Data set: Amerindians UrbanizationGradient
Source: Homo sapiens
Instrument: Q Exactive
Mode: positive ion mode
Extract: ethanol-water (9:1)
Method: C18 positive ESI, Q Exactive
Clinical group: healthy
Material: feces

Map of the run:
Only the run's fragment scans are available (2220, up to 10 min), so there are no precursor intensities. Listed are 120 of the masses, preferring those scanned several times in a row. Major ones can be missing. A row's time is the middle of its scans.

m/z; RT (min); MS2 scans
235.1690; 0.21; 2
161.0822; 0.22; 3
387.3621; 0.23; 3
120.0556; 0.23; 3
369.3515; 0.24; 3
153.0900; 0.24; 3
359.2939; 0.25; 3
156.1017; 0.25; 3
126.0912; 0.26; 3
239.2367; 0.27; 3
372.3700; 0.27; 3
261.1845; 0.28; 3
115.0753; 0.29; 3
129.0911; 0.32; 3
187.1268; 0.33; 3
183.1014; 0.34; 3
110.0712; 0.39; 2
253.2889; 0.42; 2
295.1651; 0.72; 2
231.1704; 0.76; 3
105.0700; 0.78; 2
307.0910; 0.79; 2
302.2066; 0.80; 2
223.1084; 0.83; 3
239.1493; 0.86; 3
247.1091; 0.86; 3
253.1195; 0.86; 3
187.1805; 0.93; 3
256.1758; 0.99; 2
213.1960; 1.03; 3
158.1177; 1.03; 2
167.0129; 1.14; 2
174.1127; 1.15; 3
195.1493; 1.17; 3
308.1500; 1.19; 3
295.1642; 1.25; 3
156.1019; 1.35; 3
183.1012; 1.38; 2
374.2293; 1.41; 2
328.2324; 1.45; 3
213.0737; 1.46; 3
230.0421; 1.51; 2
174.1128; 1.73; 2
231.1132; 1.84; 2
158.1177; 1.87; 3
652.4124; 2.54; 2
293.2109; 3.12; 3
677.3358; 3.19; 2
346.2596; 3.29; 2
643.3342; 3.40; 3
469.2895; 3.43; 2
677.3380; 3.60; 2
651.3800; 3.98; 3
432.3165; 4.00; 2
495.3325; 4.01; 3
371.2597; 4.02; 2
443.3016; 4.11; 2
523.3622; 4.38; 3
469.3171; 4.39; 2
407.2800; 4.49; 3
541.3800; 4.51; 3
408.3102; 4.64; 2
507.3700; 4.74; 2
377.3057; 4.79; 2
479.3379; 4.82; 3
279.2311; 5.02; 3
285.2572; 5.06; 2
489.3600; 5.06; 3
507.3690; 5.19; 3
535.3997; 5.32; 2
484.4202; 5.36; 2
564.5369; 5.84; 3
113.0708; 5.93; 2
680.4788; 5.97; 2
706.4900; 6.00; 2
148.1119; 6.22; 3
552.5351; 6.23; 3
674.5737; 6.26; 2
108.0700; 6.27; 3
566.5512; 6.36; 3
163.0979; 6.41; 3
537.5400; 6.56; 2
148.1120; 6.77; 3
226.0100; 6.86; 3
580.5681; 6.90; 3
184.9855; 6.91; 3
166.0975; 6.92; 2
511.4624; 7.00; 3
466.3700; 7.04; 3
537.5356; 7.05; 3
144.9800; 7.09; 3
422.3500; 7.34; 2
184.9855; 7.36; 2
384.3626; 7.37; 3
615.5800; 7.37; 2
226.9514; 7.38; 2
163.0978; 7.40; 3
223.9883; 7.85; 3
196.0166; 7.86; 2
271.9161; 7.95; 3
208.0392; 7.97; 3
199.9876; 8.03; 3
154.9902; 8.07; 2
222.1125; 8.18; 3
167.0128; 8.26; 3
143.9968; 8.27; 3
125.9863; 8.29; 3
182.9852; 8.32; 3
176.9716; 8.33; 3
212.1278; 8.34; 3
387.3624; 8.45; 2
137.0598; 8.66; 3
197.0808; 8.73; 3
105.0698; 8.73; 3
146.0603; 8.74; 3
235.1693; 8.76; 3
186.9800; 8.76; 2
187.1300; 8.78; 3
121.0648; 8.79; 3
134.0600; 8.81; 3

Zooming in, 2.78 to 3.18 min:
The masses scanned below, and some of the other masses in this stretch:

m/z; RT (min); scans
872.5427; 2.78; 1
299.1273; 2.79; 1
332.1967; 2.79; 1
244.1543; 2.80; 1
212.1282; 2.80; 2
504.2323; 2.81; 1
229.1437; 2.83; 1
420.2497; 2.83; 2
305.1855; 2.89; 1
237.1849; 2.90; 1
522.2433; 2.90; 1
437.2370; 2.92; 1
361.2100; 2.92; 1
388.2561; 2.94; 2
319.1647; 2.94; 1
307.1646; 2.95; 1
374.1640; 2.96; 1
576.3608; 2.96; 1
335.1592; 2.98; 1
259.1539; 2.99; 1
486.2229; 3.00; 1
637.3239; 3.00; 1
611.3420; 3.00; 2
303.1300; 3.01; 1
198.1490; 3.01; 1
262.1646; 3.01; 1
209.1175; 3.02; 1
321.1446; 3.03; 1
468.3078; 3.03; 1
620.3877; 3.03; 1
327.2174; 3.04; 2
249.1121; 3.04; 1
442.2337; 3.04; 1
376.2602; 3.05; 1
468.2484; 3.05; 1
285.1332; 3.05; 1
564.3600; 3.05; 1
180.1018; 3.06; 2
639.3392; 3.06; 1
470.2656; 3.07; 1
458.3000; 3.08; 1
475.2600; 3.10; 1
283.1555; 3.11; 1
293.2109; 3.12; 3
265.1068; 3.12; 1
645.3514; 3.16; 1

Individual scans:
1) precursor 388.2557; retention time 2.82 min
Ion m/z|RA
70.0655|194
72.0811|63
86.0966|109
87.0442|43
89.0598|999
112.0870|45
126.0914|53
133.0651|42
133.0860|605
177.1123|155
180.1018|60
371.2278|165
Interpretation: Losses from the precursor: NH3 to 371.2278. Likely Octaethylene glycol, OCCOCCOCCOCCOCCOCCOCCOCCO (C16H34O9, [M+NH4]+). Class: Organooxygen compounds.
Ranked candidates for C16H34O9 [M+NH4]+:
  Octaethylene glycol, OCCOCCOCCOCCOCCOCCOCCOCCO (0.87)
  not listed (0.13)

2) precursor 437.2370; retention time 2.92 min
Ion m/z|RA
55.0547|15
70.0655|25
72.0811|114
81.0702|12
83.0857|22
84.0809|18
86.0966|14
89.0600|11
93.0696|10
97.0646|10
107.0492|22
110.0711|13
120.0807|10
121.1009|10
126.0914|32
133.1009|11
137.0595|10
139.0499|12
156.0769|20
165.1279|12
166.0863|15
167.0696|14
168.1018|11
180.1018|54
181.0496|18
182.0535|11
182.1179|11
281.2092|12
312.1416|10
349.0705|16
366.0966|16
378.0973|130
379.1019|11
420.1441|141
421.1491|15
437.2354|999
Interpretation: Fragments with one fitting formula: 84.0809 C5H10N+, 83.0857 C6H11+, 72.0811 C4H10N+, 70.0655 C4H8N+, 55.0547 C4H7+. Formula: undetermined. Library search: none.

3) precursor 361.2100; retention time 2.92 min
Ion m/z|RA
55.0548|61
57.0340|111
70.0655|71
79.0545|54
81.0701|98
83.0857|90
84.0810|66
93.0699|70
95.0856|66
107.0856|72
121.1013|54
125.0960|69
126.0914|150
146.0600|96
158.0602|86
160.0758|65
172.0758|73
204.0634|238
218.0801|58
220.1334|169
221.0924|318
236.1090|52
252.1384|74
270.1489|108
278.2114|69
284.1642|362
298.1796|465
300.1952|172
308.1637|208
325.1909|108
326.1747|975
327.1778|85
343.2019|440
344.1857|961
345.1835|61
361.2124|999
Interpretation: Losses from the precursor: H2O + NH3 to 326.1747. Likely formula C20H28N2O4 ([M+H]+, ion C20H29N2O4+).

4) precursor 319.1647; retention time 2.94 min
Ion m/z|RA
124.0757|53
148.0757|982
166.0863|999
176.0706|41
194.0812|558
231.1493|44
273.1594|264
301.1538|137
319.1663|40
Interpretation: Assigned product ions: 194.0812 C10H12NO3+, 166.0863 C9H12NO2+, 148.0757 C9H10NO+. Likely formula C17H22N2O4 ([M+H]+, ion C17H23N2O4+).

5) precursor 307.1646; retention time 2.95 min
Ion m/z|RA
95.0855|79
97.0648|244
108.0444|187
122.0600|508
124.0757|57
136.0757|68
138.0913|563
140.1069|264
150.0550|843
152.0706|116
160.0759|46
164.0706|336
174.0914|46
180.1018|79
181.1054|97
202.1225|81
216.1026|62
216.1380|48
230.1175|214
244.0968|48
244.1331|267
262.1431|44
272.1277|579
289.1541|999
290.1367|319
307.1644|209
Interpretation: Composition C16H23N2O4+; not identified further.

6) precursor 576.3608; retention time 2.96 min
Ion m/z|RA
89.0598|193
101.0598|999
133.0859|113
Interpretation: Peaks explained: 101.0598 C5H9O2+, 89.0598 C4H9O2+. Likely formula C25H50O13 ([M+NH4]+, ion C25H54NO13+).
Ranked candidates for C25H50O13 [M+NH4]+:
  COC(=O)CCCOCCOCCOCCOCCOCCOCCOCCOCCOCCOCCO (in silico) (0.07)
  CCOC(=O)CCOCCOCCOCCOCCOCCOCCOCCOCCOCCOCCO (0.05)
  COCCOCCOCCOCCOCCOCCOCCOCCOCCOCCOCCC(=O)OC (0.03)
  not listed (0.85)

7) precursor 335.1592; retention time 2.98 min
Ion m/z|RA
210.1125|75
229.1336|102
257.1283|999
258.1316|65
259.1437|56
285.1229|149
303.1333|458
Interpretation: Likely formula C17H22N2O5 ([M+H]+, ion C17H23N2O5+).

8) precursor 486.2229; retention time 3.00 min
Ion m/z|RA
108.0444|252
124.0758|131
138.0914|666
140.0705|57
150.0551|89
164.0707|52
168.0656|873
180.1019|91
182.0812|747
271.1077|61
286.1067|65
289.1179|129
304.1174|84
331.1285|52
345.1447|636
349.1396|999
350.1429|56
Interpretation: Tentative formulas, best first: C23H37NO8P+, score 0.09. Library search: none.

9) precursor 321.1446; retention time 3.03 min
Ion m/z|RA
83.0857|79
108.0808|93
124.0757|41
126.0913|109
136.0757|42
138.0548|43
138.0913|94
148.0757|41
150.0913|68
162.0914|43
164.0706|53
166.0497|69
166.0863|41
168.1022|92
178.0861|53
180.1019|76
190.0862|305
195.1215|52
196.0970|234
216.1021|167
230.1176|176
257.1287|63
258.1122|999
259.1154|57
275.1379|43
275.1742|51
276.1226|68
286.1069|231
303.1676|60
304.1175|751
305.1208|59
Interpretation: Composition C16H21N2O5+; not identified further.

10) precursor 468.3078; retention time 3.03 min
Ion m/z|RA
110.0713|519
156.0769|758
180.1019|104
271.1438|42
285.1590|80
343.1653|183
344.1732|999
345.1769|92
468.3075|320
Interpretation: Likely formula C24H41N3O6 ([M+H]+, ion C24H42N3O6+). Class: Carboxylic acids and derivatives. This scan alone may not settle the call.

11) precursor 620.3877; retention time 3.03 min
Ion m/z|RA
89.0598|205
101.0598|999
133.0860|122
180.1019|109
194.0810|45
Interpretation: Likely formula C27H54O14 ([M+NH4]+, ion C27H58NO14+).
Ranked candidates for C27H54O14 [M+NH4]+:
  CCOC(=O)CCOCCOCCOCCOCCOCCOCCOCCOCCOCCOCCOCCO (0.51)
  CCC(=O)OCCOCCOCCOCCOCCOCCOCCOCCOCCOCCOCCOCCO (in silico) (0.03)
  not listed (0.46)

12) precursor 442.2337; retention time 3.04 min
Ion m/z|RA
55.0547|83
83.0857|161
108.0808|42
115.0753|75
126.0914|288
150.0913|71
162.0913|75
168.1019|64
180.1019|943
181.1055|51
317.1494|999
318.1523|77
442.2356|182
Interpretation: Ion formula probably C24H32N3O5+.

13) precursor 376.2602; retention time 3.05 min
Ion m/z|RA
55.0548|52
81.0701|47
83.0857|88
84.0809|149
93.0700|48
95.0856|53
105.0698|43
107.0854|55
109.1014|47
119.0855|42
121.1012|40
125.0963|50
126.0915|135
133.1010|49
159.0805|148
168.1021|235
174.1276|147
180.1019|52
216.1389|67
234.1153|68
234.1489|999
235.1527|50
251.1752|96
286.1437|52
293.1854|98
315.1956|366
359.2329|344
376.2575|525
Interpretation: Losses from the precursor: NH3 to 359.2329. Likely formula C21H33N3O3 ([M+H]+, ion C21H34N3O3+).

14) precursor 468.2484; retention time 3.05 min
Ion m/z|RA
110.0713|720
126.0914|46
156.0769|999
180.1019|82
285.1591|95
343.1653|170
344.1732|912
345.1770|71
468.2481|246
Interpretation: Tentative formulas, best first: C26H34N3O5+, score 0.35. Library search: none.

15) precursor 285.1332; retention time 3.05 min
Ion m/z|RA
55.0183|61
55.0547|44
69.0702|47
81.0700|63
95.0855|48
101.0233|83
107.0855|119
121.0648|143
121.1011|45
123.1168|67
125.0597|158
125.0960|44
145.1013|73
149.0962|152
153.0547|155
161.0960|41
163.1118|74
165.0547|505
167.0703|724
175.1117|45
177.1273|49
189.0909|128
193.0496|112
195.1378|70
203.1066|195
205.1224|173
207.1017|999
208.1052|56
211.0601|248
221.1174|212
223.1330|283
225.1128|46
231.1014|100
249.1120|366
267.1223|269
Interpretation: Fragment formulas: 207.1017 C12H15O3+, 167.0703 C9H11O3+, 165.0547 C9H9O3+. Likely formula C14H20O6 ([M+H]+, ion C14H21O6+).
Ranked candidates for C14H20O6 [M+H]+:
  Cc1c(CCCC(C)O)oc(CCC(=O)O)c1C(=O)O (0.21)
  not listed (0.79)

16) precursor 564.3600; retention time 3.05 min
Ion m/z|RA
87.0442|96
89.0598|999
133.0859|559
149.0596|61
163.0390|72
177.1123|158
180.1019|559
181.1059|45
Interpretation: Composition C24H54NO13+; not identified further. Class: Organooxygen compounds.

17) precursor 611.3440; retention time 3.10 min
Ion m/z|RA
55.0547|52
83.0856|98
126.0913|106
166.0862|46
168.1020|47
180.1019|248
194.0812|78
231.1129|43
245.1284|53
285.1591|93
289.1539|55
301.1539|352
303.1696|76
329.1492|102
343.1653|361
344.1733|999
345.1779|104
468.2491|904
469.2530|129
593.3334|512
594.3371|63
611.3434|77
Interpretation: Likely formula C33H46N4O7 ([M+H]+, ion C33H47N4O7+). Class: Tetrapyrroles and derivatives.

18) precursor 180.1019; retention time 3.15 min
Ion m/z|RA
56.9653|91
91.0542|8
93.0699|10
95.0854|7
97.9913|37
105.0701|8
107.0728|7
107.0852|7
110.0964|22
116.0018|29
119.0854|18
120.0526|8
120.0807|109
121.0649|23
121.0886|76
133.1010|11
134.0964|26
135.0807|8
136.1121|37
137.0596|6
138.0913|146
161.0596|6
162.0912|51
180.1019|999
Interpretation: Assigned ions: 162.0912 C10H12NO+, 138.0913 C8H12NO+, 120.0807 C8H10N+. Composition C10H14NO2+; not identified further. Possibly formed in the source.

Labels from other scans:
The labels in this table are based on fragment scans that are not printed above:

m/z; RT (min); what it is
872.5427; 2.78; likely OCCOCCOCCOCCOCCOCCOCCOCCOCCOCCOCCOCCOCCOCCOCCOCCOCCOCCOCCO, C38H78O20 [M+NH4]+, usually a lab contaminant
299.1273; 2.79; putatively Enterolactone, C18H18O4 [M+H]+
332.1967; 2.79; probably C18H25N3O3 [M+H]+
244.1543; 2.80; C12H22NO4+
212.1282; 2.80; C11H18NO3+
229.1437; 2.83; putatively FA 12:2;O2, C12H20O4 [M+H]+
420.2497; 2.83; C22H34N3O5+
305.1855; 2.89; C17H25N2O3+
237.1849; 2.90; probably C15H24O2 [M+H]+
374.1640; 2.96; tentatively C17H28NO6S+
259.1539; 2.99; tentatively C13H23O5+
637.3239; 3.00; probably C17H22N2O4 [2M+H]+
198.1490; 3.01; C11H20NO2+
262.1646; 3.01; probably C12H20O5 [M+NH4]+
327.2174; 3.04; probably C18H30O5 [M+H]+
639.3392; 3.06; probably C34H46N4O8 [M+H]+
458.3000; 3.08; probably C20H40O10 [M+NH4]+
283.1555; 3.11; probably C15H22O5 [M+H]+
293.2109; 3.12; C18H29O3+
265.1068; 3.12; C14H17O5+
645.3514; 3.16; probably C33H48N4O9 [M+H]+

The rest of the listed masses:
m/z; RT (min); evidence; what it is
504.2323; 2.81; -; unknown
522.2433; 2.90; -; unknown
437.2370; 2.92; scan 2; unknown
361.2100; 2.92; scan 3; probably C20H28N2O4 [M+H]+
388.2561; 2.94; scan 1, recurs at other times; likely Octaethylene glycol, C16H34O9 [M+NH4]+, usually a lab contaminant (perhaps background, or a peak's tail)
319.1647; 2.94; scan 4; probably C17H22N2O4 [M+H]+
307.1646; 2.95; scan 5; C16H23N2O4+
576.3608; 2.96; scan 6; probably C25H50O13 [M+NH4]+
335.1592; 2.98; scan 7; probably C17H22N2O5 [M+H]+
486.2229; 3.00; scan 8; unknown
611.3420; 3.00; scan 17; probably C33H46N4O7 [M+H]+
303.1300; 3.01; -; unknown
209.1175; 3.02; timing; probably [M+H-2H2O]+ of the molecule that gives 262.1646 (C12H20O5)
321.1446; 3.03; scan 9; C16H21N2O5+
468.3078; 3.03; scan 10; probably C24H41N3O6 [M+H]+
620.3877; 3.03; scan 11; probably C27H54O14 [M+NH4]+
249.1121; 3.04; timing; probably [M+H-2H2O]+ of the molecule that gives 285.1332 (C14H20O6)
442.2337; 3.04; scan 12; tentatively C24H32N3O5+
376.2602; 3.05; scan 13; probably C21H33N3O3 [M+H]+
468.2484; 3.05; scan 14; unknown
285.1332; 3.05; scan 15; probably C14H20O6 [M+H]+
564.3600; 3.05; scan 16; C24H54NO13+
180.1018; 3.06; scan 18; C10H14NO2+
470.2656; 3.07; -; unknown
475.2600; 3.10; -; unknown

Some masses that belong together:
- At 3.01 min, 2 masses probably come from one molecule, C12H20O5: 262.1646 [M+NH4]+ and 209.1175 [M+H-2H2O]+.
- At 3.05 min, 2 masses probably come from one molecule, C14H20O6: 285.1332 [M+H]+ and 249.1121 [M+H-2H2O]+.